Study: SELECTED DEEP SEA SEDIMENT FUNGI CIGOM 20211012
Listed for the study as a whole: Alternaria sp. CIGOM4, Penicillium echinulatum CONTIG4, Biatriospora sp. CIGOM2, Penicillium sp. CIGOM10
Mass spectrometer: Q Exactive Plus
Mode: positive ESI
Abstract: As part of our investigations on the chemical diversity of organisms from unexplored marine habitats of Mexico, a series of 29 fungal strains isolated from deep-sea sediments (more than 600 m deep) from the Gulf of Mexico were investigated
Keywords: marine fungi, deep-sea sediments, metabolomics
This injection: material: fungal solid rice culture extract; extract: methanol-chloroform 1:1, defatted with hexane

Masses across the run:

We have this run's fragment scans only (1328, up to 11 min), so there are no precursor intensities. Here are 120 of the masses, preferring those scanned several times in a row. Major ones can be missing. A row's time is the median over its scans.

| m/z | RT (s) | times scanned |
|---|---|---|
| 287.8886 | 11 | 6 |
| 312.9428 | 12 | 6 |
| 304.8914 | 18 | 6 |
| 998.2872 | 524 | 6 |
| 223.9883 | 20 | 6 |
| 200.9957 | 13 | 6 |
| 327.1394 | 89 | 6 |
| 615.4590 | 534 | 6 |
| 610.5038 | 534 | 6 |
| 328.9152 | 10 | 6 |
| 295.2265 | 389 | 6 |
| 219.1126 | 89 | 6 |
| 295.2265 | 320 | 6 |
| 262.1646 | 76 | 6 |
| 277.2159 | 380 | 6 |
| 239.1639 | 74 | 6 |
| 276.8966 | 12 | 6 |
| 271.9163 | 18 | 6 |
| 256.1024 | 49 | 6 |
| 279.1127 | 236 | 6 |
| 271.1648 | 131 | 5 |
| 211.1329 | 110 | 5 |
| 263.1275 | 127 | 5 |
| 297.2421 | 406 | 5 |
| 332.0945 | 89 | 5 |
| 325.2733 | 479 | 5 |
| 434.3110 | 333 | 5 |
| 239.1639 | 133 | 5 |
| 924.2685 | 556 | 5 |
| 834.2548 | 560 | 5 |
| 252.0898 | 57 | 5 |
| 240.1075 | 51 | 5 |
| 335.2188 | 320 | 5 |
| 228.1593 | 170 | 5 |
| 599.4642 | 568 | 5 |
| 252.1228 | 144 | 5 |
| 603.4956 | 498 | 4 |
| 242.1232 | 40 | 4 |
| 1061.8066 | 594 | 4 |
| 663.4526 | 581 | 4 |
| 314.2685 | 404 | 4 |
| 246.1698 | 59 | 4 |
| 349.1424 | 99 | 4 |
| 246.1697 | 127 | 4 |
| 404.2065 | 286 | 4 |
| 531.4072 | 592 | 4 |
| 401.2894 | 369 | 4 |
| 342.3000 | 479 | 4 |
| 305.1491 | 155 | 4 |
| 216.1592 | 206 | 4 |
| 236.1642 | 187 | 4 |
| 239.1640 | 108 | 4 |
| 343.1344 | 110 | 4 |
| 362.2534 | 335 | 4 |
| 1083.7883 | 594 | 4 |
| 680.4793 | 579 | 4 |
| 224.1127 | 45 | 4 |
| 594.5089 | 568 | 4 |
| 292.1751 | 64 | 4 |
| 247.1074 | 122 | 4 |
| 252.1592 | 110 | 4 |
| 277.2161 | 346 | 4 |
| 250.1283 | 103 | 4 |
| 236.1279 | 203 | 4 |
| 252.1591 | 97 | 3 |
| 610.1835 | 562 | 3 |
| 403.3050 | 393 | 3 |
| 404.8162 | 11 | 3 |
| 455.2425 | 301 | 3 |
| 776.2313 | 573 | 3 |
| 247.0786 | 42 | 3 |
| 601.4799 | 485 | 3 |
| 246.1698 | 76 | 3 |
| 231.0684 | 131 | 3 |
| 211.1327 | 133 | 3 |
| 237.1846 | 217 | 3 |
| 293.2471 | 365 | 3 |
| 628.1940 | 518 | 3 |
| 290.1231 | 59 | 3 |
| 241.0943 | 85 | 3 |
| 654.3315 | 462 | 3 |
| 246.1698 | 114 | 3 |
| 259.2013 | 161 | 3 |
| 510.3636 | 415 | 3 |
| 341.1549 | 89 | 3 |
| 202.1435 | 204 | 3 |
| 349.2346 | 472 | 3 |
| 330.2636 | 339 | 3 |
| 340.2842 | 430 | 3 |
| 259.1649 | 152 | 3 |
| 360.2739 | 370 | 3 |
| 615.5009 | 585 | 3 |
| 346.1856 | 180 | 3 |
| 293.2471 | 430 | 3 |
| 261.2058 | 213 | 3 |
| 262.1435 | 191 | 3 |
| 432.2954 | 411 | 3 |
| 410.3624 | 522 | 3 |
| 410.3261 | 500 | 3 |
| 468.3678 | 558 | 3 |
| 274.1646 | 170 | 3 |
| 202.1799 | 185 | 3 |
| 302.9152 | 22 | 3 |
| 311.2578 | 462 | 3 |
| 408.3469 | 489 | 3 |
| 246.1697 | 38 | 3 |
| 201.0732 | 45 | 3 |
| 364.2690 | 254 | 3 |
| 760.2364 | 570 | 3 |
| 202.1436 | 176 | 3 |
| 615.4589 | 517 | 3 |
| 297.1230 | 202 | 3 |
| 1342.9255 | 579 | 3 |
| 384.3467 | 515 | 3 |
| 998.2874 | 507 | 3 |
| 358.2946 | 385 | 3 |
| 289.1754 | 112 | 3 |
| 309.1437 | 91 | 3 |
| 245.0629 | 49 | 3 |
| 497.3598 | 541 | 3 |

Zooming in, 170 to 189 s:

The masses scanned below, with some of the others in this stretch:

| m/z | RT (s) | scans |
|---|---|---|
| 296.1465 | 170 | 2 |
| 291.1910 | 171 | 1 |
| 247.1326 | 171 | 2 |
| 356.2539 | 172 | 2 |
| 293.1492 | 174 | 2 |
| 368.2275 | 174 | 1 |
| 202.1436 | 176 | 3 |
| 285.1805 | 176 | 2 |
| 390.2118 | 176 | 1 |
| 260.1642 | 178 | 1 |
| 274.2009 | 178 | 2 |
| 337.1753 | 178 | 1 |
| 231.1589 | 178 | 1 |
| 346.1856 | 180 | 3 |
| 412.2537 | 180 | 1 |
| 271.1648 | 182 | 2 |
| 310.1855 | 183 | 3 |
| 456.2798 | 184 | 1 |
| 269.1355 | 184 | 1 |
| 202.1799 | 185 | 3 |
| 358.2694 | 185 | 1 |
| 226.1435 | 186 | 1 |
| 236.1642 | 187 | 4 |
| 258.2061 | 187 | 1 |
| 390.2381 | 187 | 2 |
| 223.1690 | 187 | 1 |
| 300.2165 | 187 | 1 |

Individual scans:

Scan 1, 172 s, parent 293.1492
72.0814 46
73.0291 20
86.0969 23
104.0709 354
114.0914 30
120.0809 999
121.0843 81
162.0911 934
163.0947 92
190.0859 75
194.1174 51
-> C15H21N2O4+; most likely C15H20N2O4 as [M+H]+. No structure assigned. Estimated probability 0.96. Likely class: Carboxylic acids and derivatives.
Assigned peaks: 194.1174 C11H16NO2+ (C4H5NO2 lost); 190.0859 C11H12NO2+ (C4H9NO2 lost); 162.0911 C10H12NO+ (C5H9NO3 lost); 120.0809 C8H10N+ (C7H11NO4 lost); 104.0709 C4H10NO2+ (C11H11NO2 lost); 72.0814 C4H10N+
Chance of each structure for C15H20N2O4 [M+H]+: COC(=O)C(C)NC(=O)C(Cc1ccccc1)NC(C)=O 6%; 2-[[(2R)-2-acetamido-3-phenylpropanoyl]amino]butanoic acid, CCC(NC(=O)C(Cc1ccccc1)NC(C)=O)C(=O)O 4%; not listed 90%

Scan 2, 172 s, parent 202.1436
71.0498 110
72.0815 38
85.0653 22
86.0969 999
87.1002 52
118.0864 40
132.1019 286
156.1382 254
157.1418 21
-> C10H20NO3+; most likely C10H19NO3 as [M+H]+. No structure assigned. Estimated probability 0.99.
Assigned peaks: 156.1382 C9H18NO+ (CH2O2 lost); 132.1019 C6H14NO2+ (C4H6O lost); 118.0864 C5H12NO2+ (C5H8O lost); 86.0969 C5H12N+ (C5H8O3 lost); 71.0498 C4H7O+ (C6H13NO2 lost)

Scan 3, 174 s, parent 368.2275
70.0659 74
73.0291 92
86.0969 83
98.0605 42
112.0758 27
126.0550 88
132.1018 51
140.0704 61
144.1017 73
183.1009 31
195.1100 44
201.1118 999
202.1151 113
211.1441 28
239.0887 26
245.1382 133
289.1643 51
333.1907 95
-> C16H34NO8+; most likely C16H30O8 as [M+NH4]+. No structure assigned. Estimated probability 0.93.
Assigned peaks: 333.1907 C16H29O7+ (H2O + NH3 lost); 289.1643 C14H25O6+; 201.1118 C10H17O4+; 73.0291 C3H5O2+
Chance of each structure for C16H30O8 [M+NH4]+: O=C(O)CCCCCCC(=O)OCCOCCOCCOCCO 48%; O=C(CCCCCCC(=O)OCCOCCO)OCCOCCO (in silico) 5%; not listed 47%

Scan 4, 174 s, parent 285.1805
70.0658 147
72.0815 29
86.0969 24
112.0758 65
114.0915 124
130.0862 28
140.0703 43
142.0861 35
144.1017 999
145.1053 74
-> Tentatively CCOC(=O)C1CCCN1C(=O)C(NC(C)=O)C(C)C or a related isomer (C14H24N2O4, [M+H]+). Estimated probability 0.54.
Assigned peaks: 144.1017 C7H14NO2+ (C7H11NO2 lost); 140.0703 C7H10NO2+ (C7H15NO2 lost); 114.0915 C6H12NO+ (C8H13NO3 lost); 112.0758 C6H10NO+ (C8H15NO3 lost); 70.0658 C4H8N+

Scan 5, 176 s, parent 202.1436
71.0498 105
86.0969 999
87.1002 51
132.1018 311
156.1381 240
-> C10H20NO3+; most likely C10H19NO3 as [M+H]+. No structure assigned. Estimated probability 0.99.
Assigned peaks: 156.1381 C9H18NO+ (CH2O2 lost); 132.1018 C6H14NO2+ (C4H6O lost); 86.0969 C5H12N+ (C5H8O3 lost); 71.0498 C4H7O+ (C6H13NO2 lost)

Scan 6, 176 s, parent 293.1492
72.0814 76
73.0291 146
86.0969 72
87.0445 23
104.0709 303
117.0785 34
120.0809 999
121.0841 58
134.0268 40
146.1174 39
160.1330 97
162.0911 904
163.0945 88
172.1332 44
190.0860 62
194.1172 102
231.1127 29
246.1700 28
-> C15H21N2O4+; most likely C15H20N2O4 as [M+H]+. No structure assigned. Estimated probability 0.95.
Assigned peaks: 194.1172 C11H16NO2+ (C4H5NO2 lost); 190.0860 C11H12NO2+ (C4H9NO2 lost); 172.1332 C9H18NO2+ (C6H3NO2 lost); 162.0911 C10H12NO+ (C5H9NO3 lost); 120.0809 C8H10N+ (C7H11NO4 lost); 104.0709 C4H10NO2+ (C11H11NO2 lost); 86.0969 C5H12N+; 73.0291 C3H5O2+; 72.0814 C4H10N+
Chance of each structure for C15H20N2O4 [M+H]+: COC(=O)C(C)NC(=O)C(Cc1ccccc1)NC(C)=O 6%; 2-[[(2R)-2-acetamido-3-phenylpropanoyl]amino]butanoic acid, CCC(NC(=O)C(Cc1ccccc1)NC(C)=O)C(=O)O 4%; not listed 90%

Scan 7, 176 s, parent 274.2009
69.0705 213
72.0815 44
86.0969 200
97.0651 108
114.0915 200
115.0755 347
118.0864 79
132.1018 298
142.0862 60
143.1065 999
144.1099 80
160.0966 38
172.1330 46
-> Ion formula C14H28NO4+; adduct and structure open. Estimated probability 0.97.
Assigned peaks: 172.1330 C9H18NO2+ (C5H10O2 lost); 143.1065 C8H15O2+ (C6H13NO2 lost); 142.0862 C7H12NO2+ (C7H16O2 lost); 132.1018 C6H14NO2+ (C8H14O2 lost); 118.0864 C5H12NO2+ (C9H16O2 lost); 115.0755 C6H11O2+ (C8H17NO2 lost); 114.0915 C6H12NO+ (C8H16O3 lost); 97.0651 C6H9O+ (C8H19NO3 lost); 86.0969 C5H12N+ (C9H16O4 lost); 72.0815 C4H10N+; 69.0705 C5H9+

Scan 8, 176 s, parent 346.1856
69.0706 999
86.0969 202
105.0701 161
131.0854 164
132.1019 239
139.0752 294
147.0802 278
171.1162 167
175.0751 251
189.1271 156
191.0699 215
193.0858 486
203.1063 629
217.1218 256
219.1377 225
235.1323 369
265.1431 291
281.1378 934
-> Ion formula probably C16H28NO7+. Estimated probability 0.70.
Assigned peaks: 281.1378 C15H21O5+; 265.1431 C15H21O4+; 235.1323 C14H19O3+; 219.1377 C14H19O2+; 217.1218 C14H17O2+; 203.1063 C13H15O2+; 189.1271 C13H17O+; 175.0751 C11H11O2+; 171.1162 C13H15+; 147.0802 C10H11O+; 139.0752 C8H11O2+; 131.0854 C10H11+; 105.0701 C8H9+; 69.0706 C5H9+

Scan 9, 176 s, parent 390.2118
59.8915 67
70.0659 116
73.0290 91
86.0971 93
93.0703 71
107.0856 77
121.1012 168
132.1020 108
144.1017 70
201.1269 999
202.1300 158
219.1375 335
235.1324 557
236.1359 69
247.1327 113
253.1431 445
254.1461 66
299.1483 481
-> Mass differences fit C3H9NO2 to 299.1483. Small ions: 144.1017 C7H14NO2+, 132.1020 C6H14NO2+, 107.0856 C8H11+, 93.0703 C7H9+.

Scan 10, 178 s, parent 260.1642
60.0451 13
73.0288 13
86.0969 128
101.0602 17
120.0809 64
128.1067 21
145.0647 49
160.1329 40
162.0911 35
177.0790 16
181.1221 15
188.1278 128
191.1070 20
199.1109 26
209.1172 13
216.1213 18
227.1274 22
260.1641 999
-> C16H22NO2+; most likely C16H21NO2 as [M+H]+. No structure assigned. Estimated probability 0.73.
Assigned peaks: 260.1641 C16H22NO2+ (precursor); 191.1070 C12H15O2+ (C4H7N lost); 181.1221 C11H17O2+ (C5H5N lost); 177.0790 C10H11NO2+•; 162.0911 C10H12NO+ (C6H10O lost); 160.1329 C8H18NO2+ (C8H4 lost); 145.0647 C10H9O+ (C6H13NO lost); 128.1067 C7H14NO+ (C9H8O lost); 120.0809 C8H10N+ (C8H12O2 lost); 101.0602 C5H9O2+ (C11H13N lost); 86.0969 C5H12N+ (C11H10O2 lost); 73.0288 C3H5O2+ (C13H17N lost); 60.0451 C2H6NO+

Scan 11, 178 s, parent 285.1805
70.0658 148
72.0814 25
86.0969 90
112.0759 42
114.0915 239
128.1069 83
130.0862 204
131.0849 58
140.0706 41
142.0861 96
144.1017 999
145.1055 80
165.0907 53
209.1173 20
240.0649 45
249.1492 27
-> C14H25N2O4+; most likely C14H24N2O4 as [M+H]+. No structure assigned. Estimated probability 0.87.
Assigned peaks: 165.0907 C10H13O2+ (C4H12N2O2 lost); 144.1017 C7H14NO2+ (C7H11NO2 lost); 142.0861 C7H12NO2+ (C7H13NO2 lost); 140.0706 C7H10NO2+ (C7H15NO2 lost); 131.0849 C10H11+; 130.0862 C6H12NO2+ (C8H13NO2 lost); 128.1069 C7H14NO+ (C7H11NO3 lost); 114.0915 C6H12NO+ (C8H13NO3 lost); 112.0759 C6H10NO+ (C8H15NO3 lost); 86.0969 C5H12N+ (C9H13NO4 lost); 70.0658 C4H8N+
Chance of each structure for C14H24N2O4 [M+H]+: CCOC(=O)C1CCCN1C(=O)C(NC(C)=O)C(C)C 54%; not listed 46%

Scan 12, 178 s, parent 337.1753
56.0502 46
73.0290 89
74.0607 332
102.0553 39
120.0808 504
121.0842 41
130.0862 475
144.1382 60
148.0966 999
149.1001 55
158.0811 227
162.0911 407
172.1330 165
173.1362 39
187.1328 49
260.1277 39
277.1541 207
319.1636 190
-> C17H25N2O5+; most likely C17H24N2O5 as [M+H]+. No structure assigned. Estimated probability 0.98. Likely class: Carboxylic acids and derivatives.
Assigned peaks: 187.1328 C10H19O3+ (C7H6N2O2 lost); 172.1330 C9H18NO2+ (C8H7NO3 lost); 162.0911 C10H12NO+ (C7H13NO4 lost); 158.0811 C7H12NO3+ (C10H13NO2 lost); 148.0966 C6H14NO3+ (C11H11NO2 lost); 144.1382 C8H18NO+ (C9H7NO4 lost); 130.0862 C6H12NO2+; 120.0808 C8H10N+; 74.0607 C3H8NO+; 73.0290 C3H5O2+; 56.0502 C3H6N+
Chance of each structure for C17H24N2O5 [M+H]+: CCOC(=O)C(NC(=O)C(Cc1ccccc1)NC(C)=O)C(C)O (in silico) 20%; not listed 80%

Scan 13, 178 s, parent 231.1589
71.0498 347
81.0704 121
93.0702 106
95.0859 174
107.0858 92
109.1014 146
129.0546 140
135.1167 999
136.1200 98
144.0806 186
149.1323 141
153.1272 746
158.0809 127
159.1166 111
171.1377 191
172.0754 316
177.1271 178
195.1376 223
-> C12H23O4+; most likely C12H22O4 as [M+H]+. No structure assigned. Estimated probability 0.96.
Assigned peaks: 195.1376 C12H19O2+ (2 H2O lost); 177.1271 C12H17O+ (3 H2O lost); 171.1377 C10H19O2+ (C2H4O2 lost); 159.1166 C12H15+; 153.1272 C10H17O+ (C2H6O3 lost); 149.1323 C11H17+; 129.0546 C6H9O3+ (C6H14O lost); 109.1014 C8H13+ (C4H10O4 lost); 107.0858 C8H11+; 95.0859 C7H11+ (C5H12O4 lost); 93.0702 C7H9+; 81.0704 C6H9+ (C6H14O4 lost); 71.0498 C4H7O+ (C8H16O3 lost)

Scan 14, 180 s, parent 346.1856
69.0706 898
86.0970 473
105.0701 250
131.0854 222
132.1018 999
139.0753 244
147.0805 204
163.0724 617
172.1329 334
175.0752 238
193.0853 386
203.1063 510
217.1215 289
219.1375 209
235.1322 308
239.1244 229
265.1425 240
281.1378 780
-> Ion formula probably C16H28NO7+. Estimated probability 0.70.
Assigned peaks: 219.1375 C14H19O2+; 203.1063 C13H15O2+; 175.0752 C11H11O2+; 172.1329 C9H18NO2+ (C7H10O5 lost); 147.0805 C10H11O+; 139.0753 C8H11O2+; 131.0854 C10H11+; 105.0701 C8H9+; 69.0706 C5H9+

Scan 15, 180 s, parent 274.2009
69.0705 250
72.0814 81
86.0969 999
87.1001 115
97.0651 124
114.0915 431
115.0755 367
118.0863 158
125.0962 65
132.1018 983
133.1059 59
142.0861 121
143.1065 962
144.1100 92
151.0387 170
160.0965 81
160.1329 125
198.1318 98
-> Ion formula C14H28NO4+; adduct and structure open. Estimated probability 0.97.
Assigned peaks: 160.1329 C8H18NO2+ (C6H10O2 lost); 160.0965 C7H14NO3+ (C7H14O lost); 143.1065 C8H15O2+ (C6H13NO2 lost); 142.0861 C7H12NO2+ (C7H16O2 lost); 132.1018 C6H14NO2+ (C8H14O2 lost); 125.0962 C8H13O+ (C6H15NO3 lost); 118.0863 C5H12NO2+ (C9H16O2 lost); 115.0755 C6H11O2+ (C8H17NO2 lost); 114.0915 C6H12NO+ (C8H16O3 lost); 97.0651 C6H9O+ (C8H19NO3 lost); 86.0969 C5H12N+ (C9H16O4 lost); 72.0814 C4H10N+; 69.0705 C5H9+

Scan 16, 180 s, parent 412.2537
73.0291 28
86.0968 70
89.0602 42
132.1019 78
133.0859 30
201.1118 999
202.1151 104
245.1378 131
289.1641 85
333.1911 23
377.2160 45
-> C18H38NO9+; most likely C18H34O9 as [M+NH4]+. No structure assigned. Estimated probability 0.91.
Assigned peaks: 201.1118 C10H17O4+; 89.0602 C4H9O2+
Chance of each structure for C18H34O9 [M+NH4]+: O=C(O)CCCCCCC(=O)OCCOCCOCCOCCOCCO (in silico) 20%; not listed 80%

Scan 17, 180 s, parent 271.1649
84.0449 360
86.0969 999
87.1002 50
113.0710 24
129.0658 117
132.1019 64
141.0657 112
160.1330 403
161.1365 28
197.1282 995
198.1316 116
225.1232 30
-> C13H23N2O4+; most likely C13H22N2O4 as [M+H]+. No structure assigned. Estimated probability 0.88.
Assigned peaks: 197.1282 C10H17N2O2+ (C3H6O2 lost); 160.1330 C8H18NO2+ (C5H5NO2 lost); 141.0657 C6H9N2O2+ (C7H14O2 lost); 132.1019 C6H14NO2+ (C7H9NO2 lost); 129.0658 C5H9N2O2+ (C8H14O2 lost); 86.0969 C5H12N+ (C8H11NO4 lost); 84.0449 C4H6NO+ (C9H17NO3 lost)
Chance of each structure for C13H22N2O4 [M+H]+: CCOC(=O)C(NC(=O)C1CCC(=O)N1)C(C)CC (in silico) 21%; not listed 79%

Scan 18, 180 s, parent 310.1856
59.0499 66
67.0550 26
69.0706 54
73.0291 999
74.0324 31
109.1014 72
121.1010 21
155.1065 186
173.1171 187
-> Ion formula probably C13H28NO7+. The call may need more than this one scan. Estimated probability 0.77.
Assigned peaks: 173.1171 C9H17O3+ (C4H11NO4 lost); 155.1065 C9H15O2+; 109.1014 C8H13+; 73.0291 C3H5O2+; 69.0706 C5H9+; 59.0499 C3H7O+

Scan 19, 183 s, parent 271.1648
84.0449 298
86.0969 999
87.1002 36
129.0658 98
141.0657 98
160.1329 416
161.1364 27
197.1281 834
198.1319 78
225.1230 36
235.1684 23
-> C13H23N2O4+; most likely C13H22N2O4 as [M+H]+. No structure assigned. Estimated probability 0.88.
Assigned peaks: 197.1281 C10H17N2O2+ (C3H6O2 lost); 160.1329 C8H18NO2+ (C5H5NO2 lost); 141.0657 C6H9N2O2+ (C7H14O2 lost); 129.0658 C5H9N2O2+ (C8H14O2 lost); 86.0969 C5H12N+ (C8H11NO4 lost); 84.0449 C4H6NO+ (C9H17NO3 lost)
Chance of each structure for C13H22N2O4 [M+H]+: CCOC(=O)C(NC(=O)C1CCC(=O)N1)C(C)CC (in silico) 21%; not listed 79%

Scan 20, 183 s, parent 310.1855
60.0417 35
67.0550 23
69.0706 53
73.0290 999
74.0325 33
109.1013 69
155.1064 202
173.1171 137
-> Ion formula probably C13H28NO7+. The call may need more than this one scan. Estimated probability 0.68.
Assigned peaks: 173.1171 C9H17O3+ (C4H11NO4 lost); 155.1064 C9H15O2+; 109.1013 C8H13+; 73.0290 C3H5O2+; 69.0706 C5H9+

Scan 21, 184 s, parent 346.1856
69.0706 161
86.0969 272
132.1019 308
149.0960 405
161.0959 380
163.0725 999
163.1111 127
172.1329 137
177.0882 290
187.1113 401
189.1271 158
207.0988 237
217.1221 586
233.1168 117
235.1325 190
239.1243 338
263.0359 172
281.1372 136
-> Ion formula probably C16H28NO7+. The call may need more than this one scan. Estimated probability 0.66.
Assigned peaks: 235.1325 C14H19O3+; 233.1168 C14H17O3+; 217.1221 C14H17O2+; 189.1271 C13H17O+; 187.1113 C13H15O+; 172.1329 C9H18NO2+ (C7H10O5 lost); 163.1111 C11H15O+ (C5H13NO6 lost); 161.0959 C11H13O+; 149.0960 C10H13O+ (C6H15NO6 lost); 69.0706 C5H9+

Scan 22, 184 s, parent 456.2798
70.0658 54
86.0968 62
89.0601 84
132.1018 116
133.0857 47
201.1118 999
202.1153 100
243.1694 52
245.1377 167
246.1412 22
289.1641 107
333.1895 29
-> C20H42NO10+; most likely C20H38O10 as [M+NH4]+. No structure assigned. Estimated probability 0.96.
Assigned peaks: 245.1377 C12H21O5+; 201.1118 C10H17O4+; 133.0857 C6H13O3+; 89.0601 C4H9O2+
Chance of each structure for C20H38O10 [M+NH4]+: O=C(O)CCCCCCC(=O)OCCOCCOCCOCCOCCOCCO (in silico) 18%; not listed 82%

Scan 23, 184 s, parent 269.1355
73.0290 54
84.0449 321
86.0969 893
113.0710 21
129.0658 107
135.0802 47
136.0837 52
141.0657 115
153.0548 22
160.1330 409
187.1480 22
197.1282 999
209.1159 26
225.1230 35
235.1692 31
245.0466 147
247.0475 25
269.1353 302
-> Small ions: 160.1330 C8H18NO2+.

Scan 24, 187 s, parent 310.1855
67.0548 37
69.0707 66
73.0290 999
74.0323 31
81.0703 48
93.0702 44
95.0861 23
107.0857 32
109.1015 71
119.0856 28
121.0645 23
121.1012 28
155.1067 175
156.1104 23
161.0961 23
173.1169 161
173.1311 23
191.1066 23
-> Small ions: 155.1067 C9H15O2+, 109.1015 C8H13+.

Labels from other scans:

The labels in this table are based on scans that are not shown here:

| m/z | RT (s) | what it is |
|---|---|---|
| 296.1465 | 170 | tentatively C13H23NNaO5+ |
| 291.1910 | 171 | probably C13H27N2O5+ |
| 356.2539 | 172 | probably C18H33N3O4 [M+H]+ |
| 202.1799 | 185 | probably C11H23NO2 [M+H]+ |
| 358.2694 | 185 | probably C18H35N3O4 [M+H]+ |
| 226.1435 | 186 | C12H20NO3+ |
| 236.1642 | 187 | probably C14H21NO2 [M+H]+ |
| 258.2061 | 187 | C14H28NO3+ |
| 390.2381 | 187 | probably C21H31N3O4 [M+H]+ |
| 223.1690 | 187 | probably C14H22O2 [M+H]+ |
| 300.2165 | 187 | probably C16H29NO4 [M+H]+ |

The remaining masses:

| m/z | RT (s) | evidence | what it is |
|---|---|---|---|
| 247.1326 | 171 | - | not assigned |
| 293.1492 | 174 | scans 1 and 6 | probably C15H20N2O4 [M+H]+ |
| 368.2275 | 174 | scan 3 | probably C16H30O8 [M+NH4]+ |
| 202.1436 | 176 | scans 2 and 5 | probably C10H19NO3 [M+H]+ |
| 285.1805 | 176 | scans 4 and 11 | tentatively CCOC(=O)C1CCCN1C(=O)C(NC(C)=O)C(C)C or an isomer, C14H24N2O4 [M+H]+ |
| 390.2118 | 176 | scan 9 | not assigned |
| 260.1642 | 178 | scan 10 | probably C16H21NO2 [M+H]+ |
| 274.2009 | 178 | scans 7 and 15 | C14H28NO4+ |
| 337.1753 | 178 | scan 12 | probably C17H24N2O5 [M+H]+ |
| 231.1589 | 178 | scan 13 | probably C12H22O4 [M+H]+ |
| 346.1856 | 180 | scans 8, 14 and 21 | tentatively C16H28NO7+ |
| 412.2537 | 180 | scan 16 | probably C18H34O9 [M+NH4]+ |
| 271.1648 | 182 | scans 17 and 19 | probably C13H22N2O4 [M+H]+ |
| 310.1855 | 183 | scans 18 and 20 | tentatively C13H28NO7+ |
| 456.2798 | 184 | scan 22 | probably C20H38O10 [M+NH4]+ |
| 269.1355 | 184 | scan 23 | not assigned |